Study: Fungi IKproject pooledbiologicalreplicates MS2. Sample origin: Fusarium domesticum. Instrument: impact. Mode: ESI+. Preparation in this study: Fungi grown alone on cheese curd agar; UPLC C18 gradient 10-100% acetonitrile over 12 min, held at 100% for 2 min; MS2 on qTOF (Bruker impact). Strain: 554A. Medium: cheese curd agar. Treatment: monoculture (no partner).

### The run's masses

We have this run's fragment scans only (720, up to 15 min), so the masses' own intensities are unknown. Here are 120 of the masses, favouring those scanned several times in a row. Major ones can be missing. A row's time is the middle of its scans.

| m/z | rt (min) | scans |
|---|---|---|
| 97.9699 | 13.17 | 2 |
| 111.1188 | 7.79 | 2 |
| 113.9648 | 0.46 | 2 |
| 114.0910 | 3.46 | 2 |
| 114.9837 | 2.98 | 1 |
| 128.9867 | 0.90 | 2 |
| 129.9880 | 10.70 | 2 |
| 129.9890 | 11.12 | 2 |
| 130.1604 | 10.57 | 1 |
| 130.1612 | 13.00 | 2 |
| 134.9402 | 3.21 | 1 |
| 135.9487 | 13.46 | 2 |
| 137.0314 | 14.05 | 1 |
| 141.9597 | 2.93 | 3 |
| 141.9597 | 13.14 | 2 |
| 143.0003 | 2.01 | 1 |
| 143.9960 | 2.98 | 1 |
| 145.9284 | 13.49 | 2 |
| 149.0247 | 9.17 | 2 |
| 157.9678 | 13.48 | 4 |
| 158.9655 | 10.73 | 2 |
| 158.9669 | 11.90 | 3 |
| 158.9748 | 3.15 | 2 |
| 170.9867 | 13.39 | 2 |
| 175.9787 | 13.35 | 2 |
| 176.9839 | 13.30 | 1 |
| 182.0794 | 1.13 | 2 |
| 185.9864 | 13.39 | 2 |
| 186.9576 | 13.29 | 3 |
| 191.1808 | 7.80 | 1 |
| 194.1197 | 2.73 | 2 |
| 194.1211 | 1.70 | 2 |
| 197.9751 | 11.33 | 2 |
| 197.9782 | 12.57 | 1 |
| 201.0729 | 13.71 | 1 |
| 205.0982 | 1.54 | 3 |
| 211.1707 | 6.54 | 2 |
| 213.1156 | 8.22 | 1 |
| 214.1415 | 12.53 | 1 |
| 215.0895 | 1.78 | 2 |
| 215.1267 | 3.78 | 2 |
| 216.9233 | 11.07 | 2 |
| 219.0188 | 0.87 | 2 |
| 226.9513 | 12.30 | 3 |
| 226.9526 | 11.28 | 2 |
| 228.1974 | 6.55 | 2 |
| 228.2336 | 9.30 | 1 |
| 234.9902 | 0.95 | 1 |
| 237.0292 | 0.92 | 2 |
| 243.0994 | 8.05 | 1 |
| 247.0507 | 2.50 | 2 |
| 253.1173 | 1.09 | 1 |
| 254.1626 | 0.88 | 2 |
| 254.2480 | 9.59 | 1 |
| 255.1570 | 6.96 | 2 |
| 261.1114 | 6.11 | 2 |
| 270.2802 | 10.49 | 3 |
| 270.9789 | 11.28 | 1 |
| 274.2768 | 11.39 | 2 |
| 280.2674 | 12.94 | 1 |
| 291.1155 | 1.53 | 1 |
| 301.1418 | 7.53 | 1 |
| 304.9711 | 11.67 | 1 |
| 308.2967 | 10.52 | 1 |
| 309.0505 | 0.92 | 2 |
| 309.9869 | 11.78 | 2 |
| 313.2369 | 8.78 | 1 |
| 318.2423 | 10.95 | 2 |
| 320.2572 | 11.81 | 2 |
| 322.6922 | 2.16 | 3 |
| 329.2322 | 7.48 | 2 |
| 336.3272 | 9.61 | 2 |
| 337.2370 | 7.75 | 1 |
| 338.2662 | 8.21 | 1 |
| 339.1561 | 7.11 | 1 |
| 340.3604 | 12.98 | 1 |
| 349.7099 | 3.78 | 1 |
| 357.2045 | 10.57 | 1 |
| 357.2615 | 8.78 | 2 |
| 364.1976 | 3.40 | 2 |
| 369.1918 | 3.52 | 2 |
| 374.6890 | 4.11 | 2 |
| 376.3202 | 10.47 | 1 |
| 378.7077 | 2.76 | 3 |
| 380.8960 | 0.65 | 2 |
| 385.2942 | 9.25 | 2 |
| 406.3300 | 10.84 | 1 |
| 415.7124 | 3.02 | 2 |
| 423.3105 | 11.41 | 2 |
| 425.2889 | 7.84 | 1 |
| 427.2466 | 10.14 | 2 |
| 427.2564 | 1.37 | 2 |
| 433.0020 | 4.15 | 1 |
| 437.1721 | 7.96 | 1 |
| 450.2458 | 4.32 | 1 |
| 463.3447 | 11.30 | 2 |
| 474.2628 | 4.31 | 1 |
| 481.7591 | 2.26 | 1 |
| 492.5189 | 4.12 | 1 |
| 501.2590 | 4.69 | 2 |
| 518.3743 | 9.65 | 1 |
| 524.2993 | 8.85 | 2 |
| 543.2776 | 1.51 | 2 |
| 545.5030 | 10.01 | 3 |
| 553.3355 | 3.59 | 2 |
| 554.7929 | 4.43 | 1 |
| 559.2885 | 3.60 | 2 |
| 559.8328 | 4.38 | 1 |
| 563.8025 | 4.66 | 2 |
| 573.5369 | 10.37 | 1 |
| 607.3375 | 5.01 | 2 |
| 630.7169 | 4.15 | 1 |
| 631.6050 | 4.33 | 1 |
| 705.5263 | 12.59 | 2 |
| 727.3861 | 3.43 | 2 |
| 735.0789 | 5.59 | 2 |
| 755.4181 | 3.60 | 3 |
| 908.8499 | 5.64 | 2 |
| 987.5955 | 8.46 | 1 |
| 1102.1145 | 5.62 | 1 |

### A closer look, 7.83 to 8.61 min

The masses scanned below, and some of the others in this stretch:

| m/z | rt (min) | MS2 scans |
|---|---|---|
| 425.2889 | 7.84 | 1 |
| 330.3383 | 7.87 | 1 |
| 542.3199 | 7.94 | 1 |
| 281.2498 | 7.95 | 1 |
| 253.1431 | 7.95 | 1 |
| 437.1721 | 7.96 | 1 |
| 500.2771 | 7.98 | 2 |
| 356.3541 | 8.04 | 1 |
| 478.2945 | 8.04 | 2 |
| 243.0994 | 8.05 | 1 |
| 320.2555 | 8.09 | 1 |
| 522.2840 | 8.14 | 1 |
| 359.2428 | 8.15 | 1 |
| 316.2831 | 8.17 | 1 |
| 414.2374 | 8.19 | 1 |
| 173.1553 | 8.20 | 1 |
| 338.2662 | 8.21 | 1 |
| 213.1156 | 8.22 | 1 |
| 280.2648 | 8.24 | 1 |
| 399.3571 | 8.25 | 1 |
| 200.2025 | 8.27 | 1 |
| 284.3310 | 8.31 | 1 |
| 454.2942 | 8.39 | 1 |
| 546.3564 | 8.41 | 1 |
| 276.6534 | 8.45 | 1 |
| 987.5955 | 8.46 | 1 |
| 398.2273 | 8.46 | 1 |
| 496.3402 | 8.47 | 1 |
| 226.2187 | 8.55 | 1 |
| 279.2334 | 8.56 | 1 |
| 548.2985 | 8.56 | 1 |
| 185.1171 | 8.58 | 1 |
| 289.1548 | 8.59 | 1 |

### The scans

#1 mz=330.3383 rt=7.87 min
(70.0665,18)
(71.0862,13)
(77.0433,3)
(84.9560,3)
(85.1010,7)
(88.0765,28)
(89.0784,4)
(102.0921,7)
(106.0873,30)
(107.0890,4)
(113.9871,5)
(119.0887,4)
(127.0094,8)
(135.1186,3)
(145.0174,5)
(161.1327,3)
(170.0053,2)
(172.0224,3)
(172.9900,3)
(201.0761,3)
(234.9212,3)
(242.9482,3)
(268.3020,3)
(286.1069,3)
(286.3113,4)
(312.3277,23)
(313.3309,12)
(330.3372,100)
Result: C20H44NO2+; most likely C20H43NO2 as [M+H]+. No structure assigned. Estimated probability 0.76.
Possible structures (probability): 0.32 2-[hexadecyl(2-hydroxyethyl)amino]ethanol, CCCCCCCCCCCCCCCCN(CCO)CCO as [M+H]+ | 0.05 eicosanoate, CCCCCCCCCCCCCCCCCCCC(=O)O as [M+NH4]+ | 0.63 other
Peaks: m/z 70.0665 C4H8N+ | m/z 71.0862 C5H11+ | m/z 85.1010 C6H13+ | m/z 88.0765 C4H10NO+ | m/z 102.0921 C5H12NO+ | m/z 106.0873 C4H12NO2+ | m/z 135.1186 C10H15+ | m/z 268.3020 C18H38N+ (C2H6O2 lost) | m/z 286.3113 C18H40NO+ (C2H4O lost) | m/z 312.3277 C20H42NO+ (H2O lost) | m/z 330.3372 precursor

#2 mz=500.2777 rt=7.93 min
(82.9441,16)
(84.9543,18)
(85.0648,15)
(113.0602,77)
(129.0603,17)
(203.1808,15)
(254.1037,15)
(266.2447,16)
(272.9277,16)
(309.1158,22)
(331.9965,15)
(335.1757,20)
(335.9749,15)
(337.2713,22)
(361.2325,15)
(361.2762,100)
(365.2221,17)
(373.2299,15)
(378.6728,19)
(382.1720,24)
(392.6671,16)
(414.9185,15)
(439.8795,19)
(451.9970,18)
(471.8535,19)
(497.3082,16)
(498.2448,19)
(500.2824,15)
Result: Tentative composition C23H44NNaO7P+. This scan alone may not settle the call.

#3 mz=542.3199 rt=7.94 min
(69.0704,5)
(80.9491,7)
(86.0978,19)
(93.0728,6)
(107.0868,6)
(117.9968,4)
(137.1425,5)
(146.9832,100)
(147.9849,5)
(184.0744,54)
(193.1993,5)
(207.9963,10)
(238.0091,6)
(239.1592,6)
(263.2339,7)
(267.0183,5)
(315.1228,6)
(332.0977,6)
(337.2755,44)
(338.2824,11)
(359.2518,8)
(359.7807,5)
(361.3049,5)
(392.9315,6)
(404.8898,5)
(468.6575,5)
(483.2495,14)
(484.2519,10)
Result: Tentatively the lipid LPC 18:2 (C26H50NO7P, [M+Na]+). Estimated probability 0.63.
Peaks: m/z 69.0704 C5H9+ | m/z 86.0978 C5H12N+ | m/z 107.0868 C8H11+ | m/z 146.9832 C2H5NaO4P+ | m/z 238.0091 C4H10NNaO7P+ | m/z 263.2339 C16H32NaO+ | m/z 337.2755 C21H37O3+ | m/z 483.2495 C23H41NaO7P+ (C3H9N lost)

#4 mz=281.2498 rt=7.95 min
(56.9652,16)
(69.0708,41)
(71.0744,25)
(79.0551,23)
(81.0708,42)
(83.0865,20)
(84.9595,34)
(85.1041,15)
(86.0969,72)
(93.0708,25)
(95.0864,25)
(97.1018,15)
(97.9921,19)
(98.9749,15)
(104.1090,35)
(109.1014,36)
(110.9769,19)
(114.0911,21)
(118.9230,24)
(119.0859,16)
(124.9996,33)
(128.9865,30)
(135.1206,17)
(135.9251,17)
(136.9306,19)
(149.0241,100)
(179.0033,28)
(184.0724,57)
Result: Small ions: 109.1014 C8H13+, 97.1018 C7H13+, 95.0864 C7H11+, 93.0708 C7H9+, 83.0865 C6H11+, 81.0708 C6H9+, 79.0551 C6H7+, 69.0708 C5H9+.

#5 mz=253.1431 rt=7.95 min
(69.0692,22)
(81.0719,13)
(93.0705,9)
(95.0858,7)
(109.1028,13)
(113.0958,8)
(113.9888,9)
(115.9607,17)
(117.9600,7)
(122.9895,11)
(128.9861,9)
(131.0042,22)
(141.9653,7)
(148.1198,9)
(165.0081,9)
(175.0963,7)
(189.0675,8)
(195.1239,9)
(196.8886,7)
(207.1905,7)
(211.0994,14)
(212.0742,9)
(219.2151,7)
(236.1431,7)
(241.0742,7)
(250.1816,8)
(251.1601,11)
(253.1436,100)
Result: Tentative composition C14H21O4+. The call may need more than this one scan.

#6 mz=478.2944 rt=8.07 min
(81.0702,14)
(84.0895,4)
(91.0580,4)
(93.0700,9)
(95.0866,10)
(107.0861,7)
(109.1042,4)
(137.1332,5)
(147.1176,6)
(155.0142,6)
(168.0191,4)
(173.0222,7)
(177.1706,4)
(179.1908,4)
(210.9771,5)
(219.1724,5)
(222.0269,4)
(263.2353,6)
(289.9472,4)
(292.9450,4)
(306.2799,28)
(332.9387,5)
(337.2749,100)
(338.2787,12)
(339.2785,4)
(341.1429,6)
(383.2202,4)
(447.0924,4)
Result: [M+H]+ of LPE 18:2, C23H44NO7P (rule-based lipid annotation).
Peaks: m/z 81.0702 C6H9+ | m/z 93.0700 C7H9+ | m/z 95.0866 C7H11+ | m/z 107.0861 C8H11+ | m/z 137.1332 C10H17+ | m/z 147.1176 C11H15+ | m/z 173.0222 C3H10O6P+ | m/z 306.2799 C20H36NO+ (C3H9O6P lost) | m/z 337.2749 C21H37O3+ (C2H8NO4P lost) | m/z 383.2202 C17H36O7P+ (C6H9N lost)

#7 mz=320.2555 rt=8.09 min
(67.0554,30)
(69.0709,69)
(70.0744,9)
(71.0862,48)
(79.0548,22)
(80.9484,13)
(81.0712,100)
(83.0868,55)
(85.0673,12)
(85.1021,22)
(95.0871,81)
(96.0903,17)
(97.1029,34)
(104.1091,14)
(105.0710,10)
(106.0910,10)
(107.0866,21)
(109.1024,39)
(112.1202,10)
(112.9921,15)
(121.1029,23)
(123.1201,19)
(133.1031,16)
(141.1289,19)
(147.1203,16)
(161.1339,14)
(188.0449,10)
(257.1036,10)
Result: Ranked ion formulas (unconfirmed): C15H34N3O4+, score 0.10. Small ions: 141.1289 C9H17O+, 109.1024 C8H13+, 107.0866 C8H11+, 105.0710 C8H9+, 95.0871 C7H11+, 85.1021 C6H13+, 83.0868 C6H11+, 81.0712 C6H9+, 79.0548 C6H7+, 71.0862 C5H11+, 69.0709 C5H9+, 67.0554 C5H7+.

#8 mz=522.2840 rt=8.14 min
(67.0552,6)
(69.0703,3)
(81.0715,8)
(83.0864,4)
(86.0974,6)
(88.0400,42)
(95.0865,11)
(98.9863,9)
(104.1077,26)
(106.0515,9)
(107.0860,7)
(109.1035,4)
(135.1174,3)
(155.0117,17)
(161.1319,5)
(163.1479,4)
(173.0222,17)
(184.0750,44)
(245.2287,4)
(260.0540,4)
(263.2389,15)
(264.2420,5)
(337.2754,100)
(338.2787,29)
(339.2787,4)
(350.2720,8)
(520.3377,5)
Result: Tentatively the lipid LPS 18:2 (C24H44NO9P, [M+H]+). Estimated probability 0.69.
Peaks: m/z 67.0552 C5H7+ | m/z 83.0864 C6H11+ | m/z 86.0974 C5H12N+ | m/z 88.0400 C3H6NO2+ | m/z 95.0865 C7H11+ | m/z 104.1077 C5H14NO+ | m/z 107.0860 C8H11+ | m/z 155.0117 C3H8O5P+ | m/z 161.1319 C12H17+ | m/z 173.0222 C3H10O6P+ | m/z 263.2389 C18H31O+ | m/z 337.2754 C21H37O3+ (C3H8NO6P lost) | m/z 350.2720 C21H36NO3+ (C3H9O6P lost)

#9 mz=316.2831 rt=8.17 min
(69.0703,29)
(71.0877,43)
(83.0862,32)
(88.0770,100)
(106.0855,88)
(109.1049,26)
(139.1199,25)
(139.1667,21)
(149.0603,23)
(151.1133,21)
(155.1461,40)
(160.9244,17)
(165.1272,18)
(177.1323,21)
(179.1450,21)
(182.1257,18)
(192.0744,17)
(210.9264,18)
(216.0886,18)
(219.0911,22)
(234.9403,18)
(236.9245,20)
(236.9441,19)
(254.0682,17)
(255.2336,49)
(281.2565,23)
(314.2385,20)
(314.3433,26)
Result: Ranked ion formulas (unconfirmed): C18H38NO3+, score 0.27. Small ions: 106.0855 C4H12NO2+, 88.0770 C4H10NO+, 83.0862 C6H11+, 69.0703 C5H9+.

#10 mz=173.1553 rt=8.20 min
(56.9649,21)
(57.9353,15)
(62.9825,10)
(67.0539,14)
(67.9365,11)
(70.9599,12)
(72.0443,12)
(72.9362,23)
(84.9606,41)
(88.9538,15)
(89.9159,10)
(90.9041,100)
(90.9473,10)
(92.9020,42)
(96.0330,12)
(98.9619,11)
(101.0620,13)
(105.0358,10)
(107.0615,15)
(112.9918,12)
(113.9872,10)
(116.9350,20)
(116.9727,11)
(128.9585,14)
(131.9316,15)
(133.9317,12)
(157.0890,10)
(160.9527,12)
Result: No annotation.

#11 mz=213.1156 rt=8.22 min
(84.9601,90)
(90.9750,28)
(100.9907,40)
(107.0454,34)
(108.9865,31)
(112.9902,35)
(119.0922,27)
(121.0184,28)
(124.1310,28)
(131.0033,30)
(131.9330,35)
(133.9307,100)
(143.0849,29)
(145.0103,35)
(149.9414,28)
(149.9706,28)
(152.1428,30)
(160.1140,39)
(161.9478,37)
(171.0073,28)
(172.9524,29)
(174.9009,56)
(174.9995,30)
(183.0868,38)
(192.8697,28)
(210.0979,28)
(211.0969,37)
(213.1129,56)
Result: Unknown.

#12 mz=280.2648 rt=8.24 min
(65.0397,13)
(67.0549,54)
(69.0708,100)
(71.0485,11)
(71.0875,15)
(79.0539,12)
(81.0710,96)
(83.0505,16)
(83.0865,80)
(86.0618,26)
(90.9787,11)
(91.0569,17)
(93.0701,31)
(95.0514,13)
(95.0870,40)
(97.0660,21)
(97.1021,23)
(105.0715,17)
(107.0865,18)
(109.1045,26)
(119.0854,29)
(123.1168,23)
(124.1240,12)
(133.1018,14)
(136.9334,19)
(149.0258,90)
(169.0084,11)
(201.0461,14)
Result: Tentative composition C18H34NO+. This scan alone may not settle the call. Estimated probability 0.53.
Peaks: m/z 65.0397 C5H5+ | m/z 67.0549 C5H7+ | m/z 69.0708 C5H9+ | m/z 71.0485 C4H7O+ | m/z 79.0539 C6H7+ | m/z 81.0710 C6H9+ (C12H25NO lost) | m/z 83.0505 C5H7O+ (C13H27N lost) | m/z 83.0865 C6H11+ (C12H23NO lost) | m/z 93.0701 C7H9+ (C11H25NO lost) | m/z 95.0870 C7H11+ (C11H23NO lost) | m/z 97.0660 C6H9O+ (C12H25N lost) | m/z 97.1021 C7H13+ (C11H21NO lost) | m/z 105.0715 C8H9+ | m/z 107.0865 C8H11+ (C10H23NO lost) | m/z 119.0854 C9H11+ | m/z 123.1168 C9H15+ (C9H19NO lost) | m/z 133.1018 C10H13+

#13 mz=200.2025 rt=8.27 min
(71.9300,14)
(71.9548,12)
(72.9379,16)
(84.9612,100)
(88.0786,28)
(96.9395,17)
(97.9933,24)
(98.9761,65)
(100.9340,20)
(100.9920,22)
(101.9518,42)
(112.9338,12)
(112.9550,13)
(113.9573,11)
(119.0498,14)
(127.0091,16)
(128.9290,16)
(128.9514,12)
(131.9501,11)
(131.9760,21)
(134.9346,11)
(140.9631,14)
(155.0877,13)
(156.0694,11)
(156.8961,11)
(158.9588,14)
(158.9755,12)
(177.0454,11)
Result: Unknown.

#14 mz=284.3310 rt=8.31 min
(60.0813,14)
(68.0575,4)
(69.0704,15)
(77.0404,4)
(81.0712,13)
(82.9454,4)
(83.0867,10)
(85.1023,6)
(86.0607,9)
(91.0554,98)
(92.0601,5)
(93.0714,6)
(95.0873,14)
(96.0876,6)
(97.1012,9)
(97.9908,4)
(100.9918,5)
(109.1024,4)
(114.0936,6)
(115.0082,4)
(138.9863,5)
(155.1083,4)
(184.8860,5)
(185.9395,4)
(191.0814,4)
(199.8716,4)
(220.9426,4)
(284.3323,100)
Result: Tentative composition C19H42N+.

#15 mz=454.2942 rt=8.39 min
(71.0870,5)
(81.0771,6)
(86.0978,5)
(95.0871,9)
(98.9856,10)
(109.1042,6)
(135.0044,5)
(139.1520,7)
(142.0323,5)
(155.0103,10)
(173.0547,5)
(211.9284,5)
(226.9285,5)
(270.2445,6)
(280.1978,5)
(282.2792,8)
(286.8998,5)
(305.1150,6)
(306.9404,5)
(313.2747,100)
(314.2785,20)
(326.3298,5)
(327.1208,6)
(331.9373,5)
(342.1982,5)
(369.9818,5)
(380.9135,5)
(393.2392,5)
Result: LPE 16:0, C21H44NO7P, [M+H]+; lysophosphatidylethanolamine by its class-specific fragments.
Peaks: m/z 71.0870 C5H11+ | m/z 95.0871 C7H11+ | m/z 98.9856 H4O4P+ | m/z 155.0103 C3H8O5P+ | m/z 270.2445 C16H32NO2+ (C5H13O5P lost) | m/z 282.2792 C18H36NO+ (C3H9O6P lost) | m/z 313.2747 C19H37O3+ (C2H8NO4P lost) | m/z 393.2392 C19H38O6P+ (C2H7NO lost)

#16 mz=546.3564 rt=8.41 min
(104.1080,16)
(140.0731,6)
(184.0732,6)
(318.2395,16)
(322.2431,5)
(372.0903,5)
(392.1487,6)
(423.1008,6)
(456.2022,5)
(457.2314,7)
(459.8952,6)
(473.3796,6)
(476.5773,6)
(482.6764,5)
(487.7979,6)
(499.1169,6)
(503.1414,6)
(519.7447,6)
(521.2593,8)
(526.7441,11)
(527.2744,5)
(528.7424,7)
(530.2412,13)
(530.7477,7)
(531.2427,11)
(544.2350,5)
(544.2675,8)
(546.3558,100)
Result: lysophosphatidylcholine; LPC 20:3; C28H52NO7P; [M+H]+.
Peaks: m/z 104.1080 C5H14NO+ | m/z 184.0732 C5H15NO4P+ | m/z 546.3558 precursor

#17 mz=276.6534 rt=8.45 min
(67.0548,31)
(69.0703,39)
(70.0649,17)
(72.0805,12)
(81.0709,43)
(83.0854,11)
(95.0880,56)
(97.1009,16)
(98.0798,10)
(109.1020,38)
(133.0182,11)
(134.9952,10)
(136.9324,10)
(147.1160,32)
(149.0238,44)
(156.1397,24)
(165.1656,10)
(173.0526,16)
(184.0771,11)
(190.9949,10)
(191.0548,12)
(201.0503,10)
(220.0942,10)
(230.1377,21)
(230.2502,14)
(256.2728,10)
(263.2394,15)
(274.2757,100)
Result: Small ions: 72.0805 C4H10N+, 70.0649 C4H8N+, 69.0703 C5H9+, 67.0548 C5H7+. Often a marker: 70.0649 (proline immonium); isomers are possible.

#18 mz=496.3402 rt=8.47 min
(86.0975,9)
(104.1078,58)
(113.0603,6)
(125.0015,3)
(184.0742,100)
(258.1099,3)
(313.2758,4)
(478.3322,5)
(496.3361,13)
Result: LPC 16:0, C24H50NO7P, [M+H]+; lysophosphatidylcholine by its class-specific fragments.
Peaks: m/z 86.0975 C5H12N+ | m/z 104.1078 C5H14NO+ | m/z 113.0603 C6H9O2+ | m/z 184.0742 C5H15NO4P+ | m/z 478.3322 C24H49NO6P+ (H2O lost) | m/z 496.3361 precursor

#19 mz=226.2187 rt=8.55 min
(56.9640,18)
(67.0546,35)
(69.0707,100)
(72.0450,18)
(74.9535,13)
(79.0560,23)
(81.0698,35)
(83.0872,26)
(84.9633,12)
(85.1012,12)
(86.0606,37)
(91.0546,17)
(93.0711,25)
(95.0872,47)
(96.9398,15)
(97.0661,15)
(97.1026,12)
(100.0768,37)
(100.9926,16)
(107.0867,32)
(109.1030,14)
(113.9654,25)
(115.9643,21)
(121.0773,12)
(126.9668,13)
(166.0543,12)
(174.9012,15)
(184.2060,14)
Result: Small ions: 100.0768 C5H10NO+, 97.1026 C7H13+, 97.0661 C6H9O+, 86.0606 C4H8NO+, 72.0450 C3H6NO+, 69.0707 C5H9+, 67.0546 C5H7+.

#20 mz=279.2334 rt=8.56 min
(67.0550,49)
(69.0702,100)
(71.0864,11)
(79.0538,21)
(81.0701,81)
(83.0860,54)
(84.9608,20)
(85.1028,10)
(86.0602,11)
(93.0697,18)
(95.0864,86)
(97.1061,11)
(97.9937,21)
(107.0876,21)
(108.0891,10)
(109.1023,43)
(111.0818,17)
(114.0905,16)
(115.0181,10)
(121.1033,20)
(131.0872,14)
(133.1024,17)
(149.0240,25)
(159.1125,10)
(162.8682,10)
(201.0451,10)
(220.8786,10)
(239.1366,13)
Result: Tentative composition C18H31O2+. Estimated probability 0.86.
Peaks: m/z 67.0550 C5H7+ | m/z 69.0702 C5H9+ | m/z 71.0864 C5H11+ | m/z 79.0538 C6H7+ | m/z 81.0701 C6H9+ (C12H22O2 lost) | m/z 83.0860 C6H11+ (C12H20O2 lost) | m/z 93.0697 C7H9+ (C11H22O2 lost) | m/z 95.0864 C7H11+ (C11H20O2 lost) | m/z 109.1023 C8H13+ (C10H18O2 lost) | m/z 111.0818 C7H11O+ (C11H20O lost) | m/z 131.0872 C10H11+ | m/z 133.1024 C10H13+ (C8H18O2 lost)

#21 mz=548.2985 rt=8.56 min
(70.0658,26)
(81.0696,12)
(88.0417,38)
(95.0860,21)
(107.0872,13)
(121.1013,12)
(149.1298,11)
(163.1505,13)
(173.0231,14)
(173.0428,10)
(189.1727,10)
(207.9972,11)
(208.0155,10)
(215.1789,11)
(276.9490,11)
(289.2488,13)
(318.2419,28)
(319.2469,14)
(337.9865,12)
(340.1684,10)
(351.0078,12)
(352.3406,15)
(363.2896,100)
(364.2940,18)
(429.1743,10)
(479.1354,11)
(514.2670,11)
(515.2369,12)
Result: C26H47NO9P+; most likely C26H46NO9P as [M+H]+. No structure assigned. Estimated probability 0.72. Class: Glycerophospholipids.
Peaks: m/z 70.0658 C4H8N+ | m/z 81.0696 C6H9+ | m/z 95.0860 C7H11+ | m/z 107.0872 C8H11+ | m/z 121.1013 C9H13+ | m/z 208.0155 C9H7NO3P+ | m/z 215.1789 C16H23+ | m/z 318.2419 C20H32NO2+ | m/z 319.2469 C17H35O5+ | m/z 340.1684 C17H27NO4P+ | m/z 363.2896 C23H39O3+ (C3H8NO6P lost) | m/z 514.2670 C26H43O8P+•

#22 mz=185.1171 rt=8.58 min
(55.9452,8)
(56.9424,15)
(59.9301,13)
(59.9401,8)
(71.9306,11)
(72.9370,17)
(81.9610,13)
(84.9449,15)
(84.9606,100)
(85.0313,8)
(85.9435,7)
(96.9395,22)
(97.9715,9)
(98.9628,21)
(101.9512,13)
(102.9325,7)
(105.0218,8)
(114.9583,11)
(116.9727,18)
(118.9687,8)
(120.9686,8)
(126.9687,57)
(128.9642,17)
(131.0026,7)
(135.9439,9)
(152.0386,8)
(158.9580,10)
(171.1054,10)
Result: No confident match or formula.

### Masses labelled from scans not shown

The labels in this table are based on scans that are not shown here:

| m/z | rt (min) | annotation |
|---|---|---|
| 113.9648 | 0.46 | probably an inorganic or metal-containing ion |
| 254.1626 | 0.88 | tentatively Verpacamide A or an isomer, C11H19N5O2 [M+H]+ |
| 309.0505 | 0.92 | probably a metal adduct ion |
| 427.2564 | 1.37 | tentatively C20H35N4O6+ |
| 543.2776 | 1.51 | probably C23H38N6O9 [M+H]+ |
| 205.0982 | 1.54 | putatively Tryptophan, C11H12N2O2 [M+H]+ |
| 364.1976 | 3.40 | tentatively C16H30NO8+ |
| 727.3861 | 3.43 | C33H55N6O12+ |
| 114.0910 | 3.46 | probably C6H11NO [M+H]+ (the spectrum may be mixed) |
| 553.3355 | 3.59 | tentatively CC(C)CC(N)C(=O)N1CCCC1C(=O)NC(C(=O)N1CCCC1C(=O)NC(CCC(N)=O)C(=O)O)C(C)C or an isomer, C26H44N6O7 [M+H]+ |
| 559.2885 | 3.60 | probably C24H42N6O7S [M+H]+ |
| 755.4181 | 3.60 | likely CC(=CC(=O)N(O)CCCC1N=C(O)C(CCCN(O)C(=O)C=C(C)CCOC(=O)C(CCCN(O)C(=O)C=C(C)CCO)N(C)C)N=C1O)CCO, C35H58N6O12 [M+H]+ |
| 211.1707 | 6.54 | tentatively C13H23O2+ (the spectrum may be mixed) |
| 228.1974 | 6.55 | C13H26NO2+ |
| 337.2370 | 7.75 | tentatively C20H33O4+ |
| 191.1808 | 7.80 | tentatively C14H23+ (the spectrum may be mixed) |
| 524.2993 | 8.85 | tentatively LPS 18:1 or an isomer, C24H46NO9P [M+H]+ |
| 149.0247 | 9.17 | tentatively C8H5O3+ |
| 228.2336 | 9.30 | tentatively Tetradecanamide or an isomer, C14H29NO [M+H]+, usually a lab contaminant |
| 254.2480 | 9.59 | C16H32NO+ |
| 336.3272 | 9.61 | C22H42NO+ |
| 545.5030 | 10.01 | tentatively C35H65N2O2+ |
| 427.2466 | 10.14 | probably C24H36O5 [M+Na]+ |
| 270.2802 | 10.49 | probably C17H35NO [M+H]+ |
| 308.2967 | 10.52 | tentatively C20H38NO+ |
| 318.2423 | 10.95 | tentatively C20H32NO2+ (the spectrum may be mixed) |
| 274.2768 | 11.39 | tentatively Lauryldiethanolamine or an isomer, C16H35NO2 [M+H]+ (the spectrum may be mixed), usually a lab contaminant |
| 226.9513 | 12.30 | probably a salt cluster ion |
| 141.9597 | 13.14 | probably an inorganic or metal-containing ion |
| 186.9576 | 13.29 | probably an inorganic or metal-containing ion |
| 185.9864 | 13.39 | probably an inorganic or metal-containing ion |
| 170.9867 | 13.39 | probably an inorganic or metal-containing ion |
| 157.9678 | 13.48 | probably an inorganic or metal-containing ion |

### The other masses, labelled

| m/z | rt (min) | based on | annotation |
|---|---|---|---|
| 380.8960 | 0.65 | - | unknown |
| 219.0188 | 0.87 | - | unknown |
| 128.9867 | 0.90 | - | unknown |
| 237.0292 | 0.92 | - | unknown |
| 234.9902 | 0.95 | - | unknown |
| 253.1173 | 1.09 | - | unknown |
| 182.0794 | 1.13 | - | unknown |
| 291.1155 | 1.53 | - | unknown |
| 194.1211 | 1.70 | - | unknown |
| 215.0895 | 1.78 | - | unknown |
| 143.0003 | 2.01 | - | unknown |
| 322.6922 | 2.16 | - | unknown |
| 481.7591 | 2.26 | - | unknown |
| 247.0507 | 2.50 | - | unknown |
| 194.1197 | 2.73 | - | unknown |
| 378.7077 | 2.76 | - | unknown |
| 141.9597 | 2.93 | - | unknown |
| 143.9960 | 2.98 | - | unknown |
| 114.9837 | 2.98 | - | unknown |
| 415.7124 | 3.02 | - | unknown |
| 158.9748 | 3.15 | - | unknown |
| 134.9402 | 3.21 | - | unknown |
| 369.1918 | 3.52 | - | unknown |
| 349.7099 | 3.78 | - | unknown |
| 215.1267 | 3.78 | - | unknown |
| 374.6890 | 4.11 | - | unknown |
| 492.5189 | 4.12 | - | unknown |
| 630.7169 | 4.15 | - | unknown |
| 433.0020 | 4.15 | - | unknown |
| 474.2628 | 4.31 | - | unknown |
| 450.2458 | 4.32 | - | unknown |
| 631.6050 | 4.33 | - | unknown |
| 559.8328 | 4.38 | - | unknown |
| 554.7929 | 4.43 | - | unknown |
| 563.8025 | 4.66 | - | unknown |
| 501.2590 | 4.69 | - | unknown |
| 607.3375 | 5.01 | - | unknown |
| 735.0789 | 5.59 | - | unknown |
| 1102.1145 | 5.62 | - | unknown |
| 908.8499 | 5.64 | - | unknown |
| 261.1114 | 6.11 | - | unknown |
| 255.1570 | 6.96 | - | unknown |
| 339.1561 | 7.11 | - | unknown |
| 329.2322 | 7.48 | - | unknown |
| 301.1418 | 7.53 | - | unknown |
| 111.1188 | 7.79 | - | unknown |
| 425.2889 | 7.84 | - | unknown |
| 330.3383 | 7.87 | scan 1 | probably C20H43NO2 [M+H]+ |
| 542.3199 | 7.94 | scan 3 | tentatively LPC 18:2, C26H50NO7P [M+Na]+ |
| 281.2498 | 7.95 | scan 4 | unknown |
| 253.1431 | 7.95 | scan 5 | tentatively C14H21O4+ |
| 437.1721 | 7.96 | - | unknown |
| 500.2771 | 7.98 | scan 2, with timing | probably [M+Na]+ of the molecule that gives 478.2945 (LPE 18:2) |
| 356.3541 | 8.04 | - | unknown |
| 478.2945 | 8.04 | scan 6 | LPE 18:2, C23H44NO7P [M+H]+ |
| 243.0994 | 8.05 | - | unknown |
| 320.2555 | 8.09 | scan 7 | unknown |
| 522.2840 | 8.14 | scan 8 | tentatively LPS 18:2, C24H44NO9P [M+H]+ |
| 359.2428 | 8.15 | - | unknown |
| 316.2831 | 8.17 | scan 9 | unknown |
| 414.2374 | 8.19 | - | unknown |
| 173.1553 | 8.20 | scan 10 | unknown |
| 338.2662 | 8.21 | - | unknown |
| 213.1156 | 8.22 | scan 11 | unknown |
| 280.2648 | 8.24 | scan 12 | tentatively C18H34NO+ |
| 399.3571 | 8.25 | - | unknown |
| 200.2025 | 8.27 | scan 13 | unknown |
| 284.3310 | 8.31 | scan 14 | tentatively C19H42N+ |
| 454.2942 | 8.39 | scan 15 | LPE 16:0, C21H44NO7P [M+H]+ |
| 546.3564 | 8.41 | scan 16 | LPC 20:3, C28H52NO7P [M+H]+ |
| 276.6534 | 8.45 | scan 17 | unknown |
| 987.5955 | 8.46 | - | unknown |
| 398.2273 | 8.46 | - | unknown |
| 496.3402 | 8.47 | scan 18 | LPC 16:0, C24H50NO7P [M+H]+ |
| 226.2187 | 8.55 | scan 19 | unknown |
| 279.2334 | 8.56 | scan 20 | tentatively C18H31O2+ |
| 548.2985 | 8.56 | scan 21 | probably C26H46NO9P [M+H]+ |
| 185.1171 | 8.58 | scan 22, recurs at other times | unknown (perhaps background, or a peak's tail) |
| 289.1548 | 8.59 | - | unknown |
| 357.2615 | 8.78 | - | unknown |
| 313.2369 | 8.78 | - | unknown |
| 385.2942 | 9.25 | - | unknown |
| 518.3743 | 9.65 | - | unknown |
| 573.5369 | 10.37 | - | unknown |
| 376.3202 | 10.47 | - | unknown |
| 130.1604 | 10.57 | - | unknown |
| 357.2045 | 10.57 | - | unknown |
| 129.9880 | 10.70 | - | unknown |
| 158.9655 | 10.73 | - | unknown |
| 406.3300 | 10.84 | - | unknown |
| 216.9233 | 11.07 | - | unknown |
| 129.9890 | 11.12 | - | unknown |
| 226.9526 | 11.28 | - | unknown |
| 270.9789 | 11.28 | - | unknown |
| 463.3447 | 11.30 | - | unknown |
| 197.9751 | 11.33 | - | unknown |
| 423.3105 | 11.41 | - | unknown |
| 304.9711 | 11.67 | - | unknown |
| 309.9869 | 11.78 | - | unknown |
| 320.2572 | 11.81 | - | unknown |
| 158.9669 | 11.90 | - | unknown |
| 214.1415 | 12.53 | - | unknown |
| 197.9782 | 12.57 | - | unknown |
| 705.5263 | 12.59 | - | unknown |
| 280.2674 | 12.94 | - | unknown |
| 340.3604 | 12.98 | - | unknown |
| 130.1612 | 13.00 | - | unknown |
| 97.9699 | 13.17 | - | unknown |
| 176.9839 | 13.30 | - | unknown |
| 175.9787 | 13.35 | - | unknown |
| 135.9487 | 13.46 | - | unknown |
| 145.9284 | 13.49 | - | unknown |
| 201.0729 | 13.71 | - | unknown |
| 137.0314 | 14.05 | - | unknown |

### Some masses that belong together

- At 8.04 min, 2 masses probably come from one molecule, LPE 18:2 (C23H44NO7P): 478.2945 [M+H]+ and 500.2771 [M+Na]+.